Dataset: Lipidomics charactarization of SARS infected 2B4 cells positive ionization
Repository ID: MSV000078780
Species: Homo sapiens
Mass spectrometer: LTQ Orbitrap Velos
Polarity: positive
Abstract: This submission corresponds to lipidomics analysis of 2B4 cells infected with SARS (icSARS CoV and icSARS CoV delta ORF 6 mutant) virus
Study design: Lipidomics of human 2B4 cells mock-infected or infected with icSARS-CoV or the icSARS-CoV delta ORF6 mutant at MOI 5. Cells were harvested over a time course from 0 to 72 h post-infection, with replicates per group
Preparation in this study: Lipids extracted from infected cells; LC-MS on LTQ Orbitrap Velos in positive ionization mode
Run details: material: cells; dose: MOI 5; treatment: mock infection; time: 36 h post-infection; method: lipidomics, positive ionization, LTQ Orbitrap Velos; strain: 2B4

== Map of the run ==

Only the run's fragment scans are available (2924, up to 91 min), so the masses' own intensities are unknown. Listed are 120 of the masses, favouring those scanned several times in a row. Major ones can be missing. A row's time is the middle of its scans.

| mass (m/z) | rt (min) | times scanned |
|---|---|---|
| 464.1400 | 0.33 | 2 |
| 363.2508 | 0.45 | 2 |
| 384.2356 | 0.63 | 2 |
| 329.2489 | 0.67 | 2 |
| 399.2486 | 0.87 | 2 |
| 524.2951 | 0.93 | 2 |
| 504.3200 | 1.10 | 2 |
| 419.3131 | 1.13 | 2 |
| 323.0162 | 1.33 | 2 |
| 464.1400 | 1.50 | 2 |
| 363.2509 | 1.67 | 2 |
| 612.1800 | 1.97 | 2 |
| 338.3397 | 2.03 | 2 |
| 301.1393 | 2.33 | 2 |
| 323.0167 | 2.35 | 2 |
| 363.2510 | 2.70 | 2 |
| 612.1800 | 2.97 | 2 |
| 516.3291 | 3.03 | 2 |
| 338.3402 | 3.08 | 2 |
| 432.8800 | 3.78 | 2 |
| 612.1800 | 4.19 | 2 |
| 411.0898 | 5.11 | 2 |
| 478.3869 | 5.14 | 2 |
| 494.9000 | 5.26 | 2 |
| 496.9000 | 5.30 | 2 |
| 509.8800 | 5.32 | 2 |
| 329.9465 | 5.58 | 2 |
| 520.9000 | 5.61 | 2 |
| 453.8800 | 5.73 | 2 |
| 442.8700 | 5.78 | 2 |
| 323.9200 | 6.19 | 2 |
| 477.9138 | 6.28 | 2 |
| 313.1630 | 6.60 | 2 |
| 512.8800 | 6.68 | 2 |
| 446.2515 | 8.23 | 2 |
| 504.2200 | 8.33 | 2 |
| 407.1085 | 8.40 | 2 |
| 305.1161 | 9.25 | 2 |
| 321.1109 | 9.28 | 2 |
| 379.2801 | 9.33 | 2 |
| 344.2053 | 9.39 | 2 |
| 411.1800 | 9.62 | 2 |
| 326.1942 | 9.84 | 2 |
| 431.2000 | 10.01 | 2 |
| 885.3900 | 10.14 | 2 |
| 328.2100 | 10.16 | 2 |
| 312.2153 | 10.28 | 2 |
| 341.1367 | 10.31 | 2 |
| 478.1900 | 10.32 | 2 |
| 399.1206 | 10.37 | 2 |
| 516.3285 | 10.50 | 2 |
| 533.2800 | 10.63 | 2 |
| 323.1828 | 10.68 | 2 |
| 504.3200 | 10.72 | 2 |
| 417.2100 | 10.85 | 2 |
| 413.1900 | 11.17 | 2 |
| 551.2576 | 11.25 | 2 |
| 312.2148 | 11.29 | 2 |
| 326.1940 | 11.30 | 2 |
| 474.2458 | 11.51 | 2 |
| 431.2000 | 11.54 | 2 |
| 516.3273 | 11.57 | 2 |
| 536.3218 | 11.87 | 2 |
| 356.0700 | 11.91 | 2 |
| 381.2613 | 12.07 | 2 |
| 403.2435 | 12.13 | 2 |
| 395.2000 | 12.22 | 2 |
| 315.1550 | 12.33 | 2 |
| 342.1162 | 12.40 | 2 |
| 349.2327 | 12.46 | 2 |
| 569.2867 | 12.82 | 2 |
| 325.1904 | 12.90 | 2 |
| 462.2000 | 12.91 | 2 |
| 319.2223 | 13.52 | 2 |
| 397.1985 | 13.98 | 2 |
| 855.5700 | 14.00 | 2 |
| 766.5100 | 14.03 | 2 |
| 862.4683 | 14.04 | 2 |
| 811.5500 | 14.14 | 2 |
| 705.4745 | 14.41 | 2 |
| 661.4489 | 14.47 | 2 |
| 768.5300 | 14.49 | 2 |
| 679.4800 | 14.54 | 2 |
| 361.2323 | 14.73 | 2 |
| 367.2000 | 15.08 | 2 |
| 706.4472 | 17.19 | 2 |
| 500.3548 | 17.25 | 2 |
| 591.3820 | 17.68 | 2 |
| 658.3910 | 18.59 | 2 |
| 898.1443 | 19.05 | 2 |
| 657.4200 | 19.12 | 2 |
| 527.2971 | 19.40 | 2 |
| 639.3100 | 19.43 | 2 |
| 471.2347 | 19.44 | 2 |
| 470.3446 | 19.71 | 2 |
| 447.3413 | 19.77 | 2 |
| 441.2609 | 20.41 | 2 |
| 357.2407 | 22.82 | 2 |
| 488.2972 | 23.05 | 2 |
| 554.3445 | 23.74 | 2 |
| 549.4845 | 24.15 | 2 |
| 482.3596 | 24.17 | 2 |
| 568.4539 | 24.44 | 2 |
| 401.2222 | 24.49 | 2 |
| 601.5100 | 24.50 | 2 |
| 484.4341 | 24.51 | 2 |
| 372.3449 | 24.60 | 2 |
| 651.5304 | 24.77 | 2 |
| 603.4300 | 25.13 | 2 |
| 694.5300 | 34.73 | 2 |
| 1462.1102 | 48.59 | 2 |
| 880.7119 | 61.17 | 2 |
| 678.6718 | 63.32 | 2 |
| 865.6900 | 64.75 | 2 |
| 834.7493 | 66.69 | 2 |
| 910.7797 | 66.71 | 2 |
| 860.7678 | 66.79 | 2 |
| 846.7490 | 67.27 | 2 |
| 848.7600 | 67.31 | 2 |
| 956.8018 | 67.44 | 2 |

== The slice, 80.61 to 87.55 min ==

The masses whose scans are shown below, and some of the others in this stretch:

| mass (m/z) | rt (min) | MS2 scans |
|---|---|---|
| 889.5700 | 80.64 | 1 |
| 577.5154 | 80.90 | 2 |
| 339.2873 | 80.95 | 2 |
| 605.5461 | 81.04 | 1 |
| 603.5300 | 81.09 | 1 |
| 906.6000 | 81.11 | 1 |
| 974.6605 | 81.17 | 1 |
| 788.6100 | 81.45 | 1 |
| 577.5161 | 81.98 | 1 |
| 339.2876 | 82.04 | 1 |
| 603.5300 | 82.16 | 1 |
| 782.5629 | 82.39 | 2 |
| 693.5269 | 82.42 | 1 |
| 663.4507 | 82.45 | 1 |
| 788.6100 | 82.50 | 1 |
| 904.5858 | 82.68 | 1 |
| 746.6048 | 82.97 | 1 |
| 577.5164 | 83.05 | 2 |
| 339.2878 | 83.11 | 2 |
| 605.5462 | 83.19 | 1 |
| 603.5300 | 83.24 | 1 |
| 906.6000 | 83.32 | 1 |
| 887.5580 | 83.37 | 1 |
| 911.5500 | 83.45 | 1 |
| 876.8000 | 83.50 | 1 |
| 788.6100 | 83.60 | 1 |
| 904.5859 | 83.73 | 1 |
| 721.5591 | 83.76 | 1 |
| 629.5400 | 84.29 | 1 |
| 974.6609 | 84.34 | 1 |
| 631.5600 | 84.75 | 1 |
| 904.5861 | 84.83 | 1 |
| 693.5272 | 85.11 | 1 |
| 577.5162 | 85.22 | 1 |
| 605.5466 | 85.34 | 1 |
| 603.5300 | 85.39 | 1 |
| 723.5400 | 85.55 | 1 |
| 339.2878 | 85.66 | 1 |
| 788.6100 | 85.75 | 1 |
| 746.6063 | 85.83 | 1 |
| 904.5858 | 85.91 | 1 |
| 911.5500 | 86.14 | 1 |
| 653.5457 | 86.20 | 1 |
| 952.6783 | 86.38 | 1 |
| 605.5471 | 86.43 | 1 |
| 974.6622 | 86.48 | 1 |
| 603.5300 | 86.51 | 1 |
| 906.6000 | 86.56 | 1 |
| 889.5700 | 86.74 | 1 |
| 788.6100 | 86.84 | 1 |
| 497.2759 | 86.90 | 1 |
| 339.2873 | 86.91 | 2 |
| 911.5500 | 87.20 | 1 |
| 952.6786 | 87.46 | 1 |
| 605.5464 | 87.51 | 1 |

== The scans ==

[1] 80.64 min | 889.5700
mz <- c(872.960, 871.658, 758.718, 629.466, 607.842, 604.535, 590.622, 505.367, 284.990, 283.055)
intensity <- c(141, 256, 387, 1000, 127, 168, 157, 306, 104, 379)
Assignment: Ion formula probably C47H84O13P+. What was isolated is the M+2 isotope of that ion. (p = 0.51)

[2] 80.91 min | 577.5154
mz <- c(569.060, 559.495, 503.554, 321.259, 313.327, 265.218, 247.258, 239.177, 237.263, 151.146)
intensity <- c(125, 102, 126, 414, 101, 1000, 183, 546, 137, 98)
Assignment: Ion formula probably C37H69O4+.

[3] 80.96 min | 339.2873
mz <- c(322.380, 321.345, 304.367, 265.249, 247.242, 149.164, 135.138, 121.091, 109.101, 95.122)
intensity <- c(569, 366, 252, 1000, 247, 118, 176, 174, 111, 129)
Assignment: C21H39O3+; most likely C21H38O3 as [M+H]+. No structure assigned. Some main peaks are unassigned, so the spectrum may be mixed.

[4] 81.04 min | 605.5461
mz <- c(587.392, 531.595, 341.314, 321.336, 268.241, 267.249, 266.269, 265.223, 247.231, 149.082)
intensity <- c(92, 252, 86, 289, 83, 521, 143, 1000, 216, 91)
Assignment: Ion formula probably C39H73O4+.

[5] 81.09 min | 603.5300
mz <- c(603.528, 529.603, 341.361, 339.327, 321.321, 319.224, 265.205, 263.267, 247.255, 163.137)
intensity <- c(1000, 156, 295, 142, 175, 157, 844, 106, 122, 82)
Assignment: The ion is C39H71O4+. This scan alone may not settle the call.

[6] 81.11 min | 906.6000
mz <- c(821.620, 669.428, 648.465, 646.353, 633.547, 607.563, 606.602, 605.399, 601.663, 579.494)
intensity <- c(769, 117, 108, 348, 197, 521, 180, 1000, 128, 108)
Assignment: Ion formula probably C47H89NO13P+. (p = 0.86). Class: Glycerophospholipids. Another ion of the same compound would help confirm this.
Peak assignments: 579.494 C36H67O5+ | 601.663 C43H85+ | 605.399 C28H62O11P+ | 607.563 C39H75O4+ | 646.353 C28H57NO13P+ | 648.465 C34H66NO10+ | 669.428 C33H66O11P+

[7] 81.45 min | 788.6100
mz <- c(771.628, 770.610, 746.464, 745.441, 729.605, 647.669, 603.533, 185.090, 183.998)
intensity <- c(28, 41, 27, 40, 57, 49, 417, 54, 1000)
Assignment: Ion formula probably C44H87NO8P+. This scan alone may not settle the call. Some main peaks are unassigned, so the spectrum may be mixed.

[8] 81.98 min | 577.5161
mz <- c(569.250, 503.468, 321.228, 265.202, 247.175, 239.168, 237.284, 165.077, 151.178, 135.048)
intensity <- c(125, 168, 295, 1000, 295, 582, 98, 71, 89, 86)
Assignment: The ion is C37H69O4+. This scan alone may not settle the call.

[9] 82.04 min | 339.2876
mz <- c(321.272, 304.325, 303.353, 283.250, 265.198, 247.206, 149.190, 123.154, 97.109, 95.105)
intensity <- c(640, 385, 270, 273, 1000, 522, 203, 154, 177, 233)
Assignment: The ion is C21H39O3+. This scan alone may not settle the call. Some main peaks are unassigned, so the spectrum may be mixed.

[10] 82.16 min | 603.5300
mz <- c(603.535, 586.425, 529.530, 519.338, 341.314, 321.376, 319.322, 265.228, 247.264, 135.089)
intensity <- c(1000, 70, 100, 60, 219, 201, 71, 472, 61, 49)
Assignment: The ion is C39H71O4+. This scan alone may not settle the call.

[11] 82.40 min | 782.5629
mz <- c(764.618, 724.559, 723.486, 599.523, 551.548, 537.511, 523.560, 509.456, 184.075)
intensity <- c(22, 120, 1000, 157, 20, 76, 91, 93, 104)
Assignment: Likely the lipid PC O-34:2;O (C42H82NO8P, [M+Na]+). (p = 0.78).
Peak assignments: 184.075 C12H10NO+ | 509.456 C32H61O4+ | 723.486 C39H73NaO8P+

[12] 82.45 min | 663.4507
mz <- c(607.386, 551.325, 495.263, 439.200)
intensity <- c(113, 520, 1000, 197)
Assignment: [M+H]+ of Tris(2,4-di-tert-butylphenyl)phosphate (C42H63O4P); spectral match. CC(C)(C)c1ccc(OP(=O)(Oc2ccc(C(C)(C)C)cc2C(C)(C)C)Oc2ccc(C(C)(C)C)cc2C(C)(C)C)c(C(C)(C)C)c1. Belongs to Organic acids and derivatives > Organic phosphoric acids and derivatives.
Peak assignments: 439.200 C26H32O4P+ | 495.263 C30H40O4P+ | 551.325 C34H48O4P+ | 607.386 C38H56O4P+

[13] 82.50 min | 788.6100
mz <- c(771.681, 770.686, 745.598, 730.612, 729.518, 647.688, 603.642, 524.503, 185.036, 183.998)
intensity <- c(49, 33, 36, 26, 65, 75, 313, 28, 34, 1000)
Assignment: Ion formula probably C44H87NO8P+. This scan alone may not settle the call. Some main peaks are unassigned, so the spectrum may be mixed.

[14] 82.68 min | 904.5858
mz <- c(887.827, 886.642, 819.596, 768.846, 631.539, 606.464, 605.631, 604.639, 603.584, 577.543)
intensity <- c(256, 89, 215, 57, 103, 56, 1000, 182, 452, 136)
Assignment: Ion formula probably C47H87NO13P+. This scan alone may not settle the call.

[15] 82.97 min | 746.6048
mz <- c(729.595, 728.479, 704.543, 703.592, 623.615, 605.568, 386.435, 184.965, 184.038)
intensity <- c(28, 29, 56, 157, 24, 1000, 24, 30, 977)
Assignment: Candidate ion formulas, none certain: C42H85NO7P+ 0.18.

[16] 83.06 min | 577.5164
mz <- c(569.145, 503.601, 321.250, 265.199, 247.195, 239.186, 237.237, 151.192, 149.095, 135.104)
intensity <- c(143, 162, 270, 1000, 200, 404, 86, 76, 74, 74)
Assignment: The ion is C37H69O4+. This scan alone may not settle the call.

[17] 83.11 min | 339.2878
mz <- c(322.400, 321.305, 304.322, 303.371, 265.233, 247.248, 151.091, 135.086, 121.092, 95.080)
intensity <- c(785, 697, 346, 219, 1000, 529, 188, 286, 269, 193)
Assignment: The ion is C21H39O3+. This scan alone may not settle the call. Some main peaks are unassigned, so the spectrum may be mixed.

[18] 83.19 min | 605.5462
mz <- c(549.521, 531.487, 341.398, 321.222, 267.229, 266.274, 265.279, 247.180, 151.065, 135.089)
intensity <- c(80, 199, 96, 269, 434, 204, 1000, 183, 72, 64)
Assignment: The ion is C39H73O4+. This scan alone may not settle the call.

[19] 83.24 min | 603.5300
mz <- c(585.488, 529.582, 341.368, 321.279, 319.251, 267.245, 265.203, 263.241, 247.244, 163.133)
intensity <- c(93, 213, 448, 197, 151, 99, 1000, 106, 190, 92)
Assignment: Ion formula probably C39H71O4+. Some main peaks are unassigned, so the spectrum may be mixed.

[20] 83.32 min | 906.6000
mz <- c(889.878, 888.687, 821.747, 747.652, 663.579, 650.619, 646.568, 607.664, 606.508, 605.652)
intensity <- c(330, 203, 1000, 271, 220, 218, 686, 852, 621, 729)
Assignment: Ion formula probably C47H89NO13P+. Another ion of the same compound would help confirm this.

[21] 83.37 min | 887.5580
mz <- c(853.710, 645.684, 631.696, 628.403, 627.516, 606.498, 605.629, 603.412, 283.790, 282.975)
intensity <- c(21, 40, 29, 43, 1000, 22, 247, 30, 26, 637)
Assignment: Tentatively the lipid PI 38:4 (C47H83O13P, [M+H]+). This scan alone may not settle the call. (p = 0.67).
Peak assignments: 627.516 C37H71O7+

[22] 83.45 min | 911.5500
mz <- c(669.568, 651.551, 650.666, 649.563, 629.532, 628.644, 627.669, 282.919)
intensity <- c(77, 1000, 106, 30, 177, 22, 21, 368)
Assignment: Likely the lipid PI 38:3 (C47H85O13P, [M+Na]+). This scan alone may not settle the call. (p = 0.83).
Peak assignments: 629.532 C37H73O7+

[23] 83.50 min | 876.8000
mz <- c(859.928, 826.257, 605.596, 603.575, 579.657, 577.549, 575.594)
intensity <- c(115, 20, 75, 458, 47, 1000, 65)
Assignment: Ion formula probably C55H106NO6+.
Peak assignments: 577.549 C38H73O3+

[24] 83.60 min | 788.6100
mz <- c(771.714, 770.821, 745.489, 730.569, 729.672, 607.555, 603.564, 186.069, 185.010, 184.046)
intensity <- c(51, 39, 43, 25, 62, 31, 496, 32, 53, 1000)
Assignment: Ion formula probably C44H87NO8P+. This scan alone may not settle the call.

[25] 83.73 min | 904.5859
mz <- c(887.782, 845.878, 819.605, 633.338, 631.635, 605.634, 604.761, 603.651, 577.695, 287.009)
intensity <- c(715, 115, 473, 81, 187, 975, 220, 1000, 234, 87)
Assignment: Ion formula probably C47H87NO13P+.

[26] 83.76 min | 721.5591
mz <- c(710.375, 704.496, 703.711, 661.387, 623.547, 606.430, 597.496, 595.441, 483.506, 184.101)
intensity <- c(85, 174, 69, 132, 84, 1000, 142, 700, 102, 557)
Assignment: Ion formula probably C42H78N2O5P+. This scan alone may not settle the call.

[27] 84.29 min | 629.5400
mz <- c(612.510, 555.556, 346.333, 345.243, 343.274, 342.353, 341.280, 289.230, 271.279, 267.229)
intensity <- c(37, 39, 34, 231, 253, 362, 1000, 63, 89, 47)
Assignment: Ion formula probably C41H71O4+. What was isolated is the M+2 isotope of that ion. (p = 0.51)

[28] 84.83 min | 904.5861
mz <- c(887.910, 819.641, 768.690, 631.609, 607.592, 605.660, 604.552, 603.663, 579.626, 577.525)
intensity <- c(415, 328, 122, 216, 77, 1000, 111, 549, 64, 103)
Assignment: Ion formula probably C47H87NO13P+.

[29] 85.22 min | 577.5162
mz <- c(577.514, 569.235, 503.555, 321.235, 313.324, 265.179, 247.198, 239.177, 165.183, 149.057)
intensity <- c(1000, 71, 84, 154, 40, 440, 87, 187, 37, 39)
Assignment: Ion formula probably C37H69O4+. This scan alone may not settle the call. (p = 0.79).
Peak assignments: 239.177 C18H23+ | 265.179 C16H25O3+ | 577.514 C37H69O4+ precursor

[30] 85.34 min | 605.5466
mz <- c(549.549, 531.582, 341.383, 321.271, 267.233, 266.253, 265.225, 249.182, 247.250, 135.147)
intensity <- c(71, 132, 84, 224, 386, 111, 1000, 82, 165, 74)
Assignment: Ion formula probably C39H73O4+.

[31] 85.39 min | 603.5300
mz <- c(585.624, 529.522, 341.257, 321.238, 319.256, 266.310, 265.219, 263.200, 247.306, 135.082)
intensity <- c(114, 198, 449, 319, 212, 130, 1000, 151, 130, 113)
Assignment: Ion formula probably C39H71O4+. Some main peaks are unassigned, so the spectrum may be mixed.

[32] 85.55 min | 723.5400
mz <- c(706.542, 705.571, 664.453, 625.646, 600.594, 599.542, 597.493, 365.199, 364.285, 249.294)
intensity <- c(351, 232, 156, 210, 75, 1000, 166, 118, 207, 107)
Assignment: Candidate ion formulas, none certain: C39H81O7P2+ 0.15.

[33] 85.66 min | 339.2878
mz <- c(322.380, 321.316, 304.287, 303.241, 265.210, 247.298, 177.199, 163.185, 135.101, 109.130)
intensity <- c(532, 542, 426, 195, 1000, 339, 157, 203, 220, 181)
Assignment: Ion formula probably C21H39O3+. Some main peaks are unassigned, so the spectrum may be mixed.

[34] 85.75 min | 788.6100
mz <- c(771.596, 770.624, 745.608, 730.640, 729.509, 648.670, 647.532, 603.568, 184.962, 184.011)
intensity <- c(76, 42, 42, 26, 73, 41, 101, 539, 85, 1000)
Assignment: Ion formula probably C44H87NO8P+. This scan alone may not settle the call. (p = 0.58).
Peak assignments: 603.568 C40H75O3+ | 647.532 C37H76O6P+ | 745.608 C43H86O7P+

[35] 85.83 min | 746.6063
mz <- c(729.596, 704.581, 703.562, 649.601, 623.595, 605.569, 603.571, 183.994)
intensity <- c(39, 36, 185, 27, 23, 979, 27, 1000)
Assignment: Candidate ion formulas, none certain: C42H85NO7P+ 0.12.

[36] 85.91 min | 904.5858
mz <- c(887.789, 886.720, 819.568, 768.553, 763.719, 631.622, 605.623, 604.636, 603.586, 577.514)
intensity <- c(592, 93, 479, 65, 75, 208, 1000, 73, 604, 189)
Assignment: Ion formula probably C47H87NO13P+. (p = 0.63).
Peak assignments: 577.514 C37H69O4+ | 603.586 C44H75+ | 604.636 C41H82NO+ | 605.623 C41H81O2+ | 819.568 C44H84O11P+

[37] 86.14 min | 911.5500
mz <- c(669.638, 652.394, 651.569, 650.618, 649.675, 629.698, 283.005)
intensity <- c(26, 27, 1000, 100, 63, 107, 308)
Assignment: Likely the lipid PI 38:3 (C47H85O13P, [M+Na]+). This scan alone may not settle the call. (p = 0.74)

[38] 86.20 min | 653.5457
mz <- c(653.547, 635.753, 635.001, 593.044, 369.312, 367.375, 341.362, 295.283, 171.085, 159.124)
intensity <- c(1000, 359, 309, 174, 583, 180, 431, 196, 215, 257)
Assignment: Ion formula probably C43H73O4+. This scan alone may not settle the call. Some main peaks are unassigned, so the spectrum may be mixed.

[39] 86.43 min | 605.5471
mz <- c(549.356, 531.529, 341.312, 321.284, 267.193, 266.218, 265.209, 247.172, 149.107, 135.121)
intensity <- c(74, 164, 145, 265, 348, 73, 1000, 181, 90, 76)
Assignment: Ion formula probably C39H73O4+.

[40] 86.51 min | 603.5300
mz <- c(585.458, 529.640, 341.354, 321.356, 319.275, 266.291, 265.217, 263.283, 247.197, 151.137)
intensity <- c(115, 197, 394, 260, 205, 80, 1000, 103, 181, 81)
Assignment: Ion formula probably C39H71O4+.

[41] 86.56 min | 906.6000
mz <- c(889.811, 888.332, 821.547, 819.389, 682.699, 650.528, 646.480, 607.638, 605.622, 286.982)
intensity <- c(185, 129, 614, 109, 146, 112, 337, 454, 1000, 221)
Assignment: Ion formula probably C47H89NO13P+. Another ion of the same compound would help confirm this. (p = 0.66).
Peak assignments: 605.622 C41H81O2+ | 607.638 C41H83O2+ | 646.480 C35H69NO7P+ | 821.547 C43H82O12P+

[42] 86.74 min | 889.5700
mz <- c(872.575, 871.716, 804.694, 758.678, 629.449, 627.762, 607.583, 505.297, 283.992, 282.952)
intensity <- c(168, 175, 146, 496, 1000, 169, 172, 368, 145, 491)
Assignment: Tentatively the lipid PI 38:3 (C47H85O13P, [M+H]+). Another ion of the same compound would help confirm this. (p = 0.58).
Peak assignments: 283.992 C7H9O10P+• | 505.297 C25H45O10+ | 629.449 C35H66O7P+ | 872.575 C47H85O12P+•

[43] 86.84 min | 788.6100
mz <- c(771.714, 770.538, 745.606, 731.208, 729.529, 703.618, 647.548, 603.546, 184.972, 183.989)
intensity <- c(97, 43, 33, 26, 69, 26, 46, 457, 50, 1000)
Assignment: Ion formula probably C44H87NO8P+. This scan alone may not settle the call.

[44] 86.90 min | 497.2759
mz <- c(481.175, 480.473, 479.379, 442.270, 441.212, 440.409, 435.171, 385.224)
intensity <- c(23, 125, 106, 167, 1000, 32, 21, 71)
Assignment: Tentatively bis(2,4-ditert-butylphenyl) hydrogen phosphate, CC(C)(C)c1ccc(OP(=O)(O)Oc2ccc(C(C)(C)C)cc2C(C)(C)C)c(C(C)(C)C)c1 (C28H43O4P, [M+Na]+). (p = 0.54). Class: Organic phosphoric acids and derivatives. Another ion of the same compound would help confirm this.
Peak assignments: 441.212 C24H35NaO4P+

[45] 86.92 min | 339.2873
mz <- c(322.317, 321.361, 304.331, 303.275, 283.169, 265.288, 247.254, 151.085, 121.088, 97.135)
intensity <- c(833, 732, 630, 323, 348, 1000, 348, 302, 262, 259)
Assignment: Ion formula probably C21H39O3+. Some main peaks are unassigned, so the spectrum may be mixed.

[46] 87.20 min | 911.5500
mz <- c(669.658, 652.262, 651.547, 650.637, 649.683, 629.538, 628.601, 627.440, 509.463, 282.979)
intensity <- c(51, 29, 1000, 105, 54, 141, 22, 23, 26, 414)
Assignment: Tentatively the lipid PI 40:7 (C49H81O13P, [M+H]+). What was isolated is the M+2 isotope of that ion. (p = 0.55)

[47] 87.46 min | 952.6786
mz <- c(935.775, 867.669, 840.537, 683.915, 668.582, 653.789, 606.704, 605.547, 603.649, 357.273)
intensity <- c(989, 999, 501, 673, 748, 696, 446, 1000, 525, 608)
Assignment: Ion formula probably C50H99NO13P+.

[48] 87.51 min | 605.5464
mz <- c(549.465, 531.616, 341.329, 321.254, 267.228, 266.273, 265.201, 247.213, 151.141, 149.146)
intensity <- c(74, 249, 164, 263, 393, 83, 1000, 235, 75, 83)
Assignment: Ion formula probably C39H73O4+.

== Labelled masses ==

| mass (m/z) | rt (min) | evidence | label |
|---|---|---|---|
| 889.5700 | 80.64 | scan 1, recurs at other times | perhaps an isotope peak of C47H84O13P+ (perhaps background, or a peak's tail) |
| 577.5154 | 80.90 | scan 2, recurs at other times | tentatively C37H69O4+ (perhaps background, or a peak's tail) |
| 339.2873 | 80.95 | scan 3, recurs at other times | probably C21H38O3 [M+H]+ (the spectrum may be mixed) (perhaps background, or a peak's tail) |
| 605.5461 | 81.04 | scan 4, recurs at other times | tentatively C39H73O4+ (perhaps background, or a peak's tail) |
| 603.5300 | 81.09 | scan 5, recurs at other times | probably C39H71O4+ (perhaps background, or a peak's tail) |
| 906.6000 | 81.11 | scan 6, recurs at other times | tentatively C47H89NO13P+ (perhaps background, or a peak's tail) |
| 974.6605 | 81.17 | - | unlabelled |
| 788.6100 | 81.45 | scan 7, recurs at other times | tentatively C44H87NO8P+ (the spectrum may be mixed) (perhaps background, or a peak's tail) |
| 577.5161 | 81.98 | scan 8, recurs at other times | probably C37H69O4+ (perhaps background, or a peak's tail) |
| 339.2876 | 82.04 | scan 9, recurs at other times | probably C21H39O3+ (the spectrum may be mixed) (perhaps background, or a peak's tail) |
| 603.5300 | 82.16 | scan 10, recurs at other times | probably C39H71O4+ (perhaps background, or a peak's tail) |
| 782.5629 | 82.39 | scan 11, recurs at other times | likely PC O-34:2;O, C42H82NO8P [M+Na]+ (perhaps background, or a peak's tail) |
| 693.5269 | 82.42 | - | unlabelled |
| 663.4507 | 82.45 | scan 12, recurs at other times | putatively Tris(2,4-di-tert-butylphenyl)phosphate, C42H63O4P [M+H]+, usually a lab contaminant (perhaps background, or a peak's tail) |
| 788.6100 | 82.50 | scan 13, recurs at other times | tentatively C44H87NO8P+ (the spectrum may be mixed) (perhaps background, or a peak's tail) |
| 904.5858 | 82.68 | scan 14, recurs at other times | tentatively C47H87NO13P+ (perhaps background, or a peak's tail) |
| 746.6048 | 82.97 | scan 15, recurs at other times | unlabelled (perhaps background, or a peak's tail) |
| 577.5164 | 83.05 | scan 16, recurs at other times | probably C37H69O4+ (perhaps background, or a peak's tail) |
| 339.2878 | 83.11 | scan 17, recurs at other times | probably C21H39O3+ (the spectrum may be mixed) (perhaps background, or a peak's tail) |
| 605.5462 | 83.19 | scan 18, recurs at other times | probably C39H73O4+ (perhaps background, or a peak's tail) |
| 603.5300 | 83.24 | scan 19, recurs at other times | tentatively C39H71O4+ (the spectrum may be mixed) (perhaps background, or a peak's tail) |
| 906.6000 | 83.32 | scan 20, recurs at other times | tentatively C47H89NO13P+ (perhaps background, or a peak's tail) |
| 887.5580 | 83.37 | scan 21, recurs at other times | tentatively PI 38:4, C47H83O13P [M+H]+ (perhaps background, or a peak's tail) |
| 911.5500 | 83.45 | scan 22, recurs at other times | likely PI 38:3, C47H85O13P [M+Na]+ (perhaps background, or a peak's tail) |
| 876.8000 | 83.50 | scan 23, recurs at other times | tentatively C55H106NO6+ (perhaps background, or a peak's tail) |
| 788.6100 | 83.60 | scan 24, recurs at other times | tentatively C44H87NO8P+ (perhaps background, or a peak's tail) |
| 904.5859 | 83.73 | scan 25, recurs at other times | tentatively C47H87NO13P+ (perhaps background, or a peak's tail) |
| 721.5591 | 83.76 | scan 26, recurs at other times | tentatively C42H78N2O5P+ (perhaps background, or a peak's tail) |
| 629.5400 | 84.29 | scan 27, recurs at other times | perhaps an isotope peak of C41H71O4+ (perhaps background, or a peak's tail) |
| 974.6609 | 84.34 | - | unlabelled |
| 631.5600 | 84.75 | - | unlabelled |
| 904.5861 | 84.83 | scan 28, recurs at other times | tentatively C47H87NO13P+ (perhaps background, or a peak's tail) |
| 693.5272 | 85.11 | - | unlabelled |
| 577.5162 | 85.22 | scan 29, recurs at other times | tentatively C37H69O4+ (perhaps background, or a peak's tail) |
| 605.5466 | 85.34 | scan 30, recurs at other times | tentatively C39H73O4+ (perhaps background, or a peak's tail) |
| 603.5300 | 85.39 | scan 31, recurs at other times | tentatively C39H71O4+ (the spectrum may be mixed) (perhaps background, or a peak's tail) |
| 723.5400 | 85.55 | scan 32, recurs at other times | unlabelled (perhaps background, or a peak's tail) |
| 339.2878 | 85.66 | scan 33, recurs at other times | tentatively C21H39O3+ (the spectrum may be mixed) (perhaps background, or a peak's tail) |
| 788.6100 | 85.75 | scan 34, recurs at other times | tentatively C44H87NO8P+ (perhaps background, or a peak's tail) |
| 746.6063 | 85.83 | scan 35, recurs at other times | unlabelled (perhaps background, or a peak's tail) |
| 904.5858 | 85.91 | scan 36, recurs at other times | tentatively C47H87NO13P+ (perhaps background, or a peak's tail) |
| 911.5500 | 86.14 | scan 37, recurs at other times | likely PI 38:3, C47H85O13P [M+Na]+ (perhaps background, or a peak's tail) |
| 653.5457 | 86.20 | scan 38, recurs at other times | tentatively C43H73O4+ (the spectrum may be mixed) (perhaps background, or a peak's tail) |
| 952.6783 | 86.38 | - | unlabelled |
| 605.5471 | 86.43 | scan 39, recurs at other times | tentatively C39H73O4+ (perhaps background, or a peak's tail) |
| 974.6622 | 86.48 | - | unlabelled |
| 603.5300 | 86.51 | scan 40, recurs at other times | tentatively C39H71O4+ (perhaps background, or a peak's tail) |
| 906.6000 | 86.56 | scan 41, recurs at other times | tentatively C47H89NO13P+ (perhaps background, or a peak's tail) |
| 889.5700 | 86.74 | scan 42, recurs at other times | tentatively PI 38:3, C47H85O13P [M+H]+ (perhaps background, or a peak's tail) |
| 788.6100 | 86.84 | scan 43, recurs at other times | tentatively C44H87NO8P+ (perhaps background, or a peak's tail) |
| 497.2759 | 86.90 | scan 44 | tentatively bis(2,4-ditert-butylphenyl) hydrogen phosphate, C28H43O4P [M+Na]+, usually a lab contaminant |
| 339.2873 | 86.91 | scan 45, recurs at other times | tentatively C21H39O3+ (the spectrum may be mixed) (perhaps background, or a peak's tail) |
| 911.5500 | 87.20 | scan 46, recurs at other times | perhaps an isotope peak of C49H82O13P+ (perhaps background, or a peak's tail) |
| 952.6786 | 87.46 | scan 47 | tentatively C50H99NO13P+ |
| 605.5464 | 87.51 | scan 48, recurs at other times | tentatively C39H73O4+ (perhaps background, or a peak's tail) |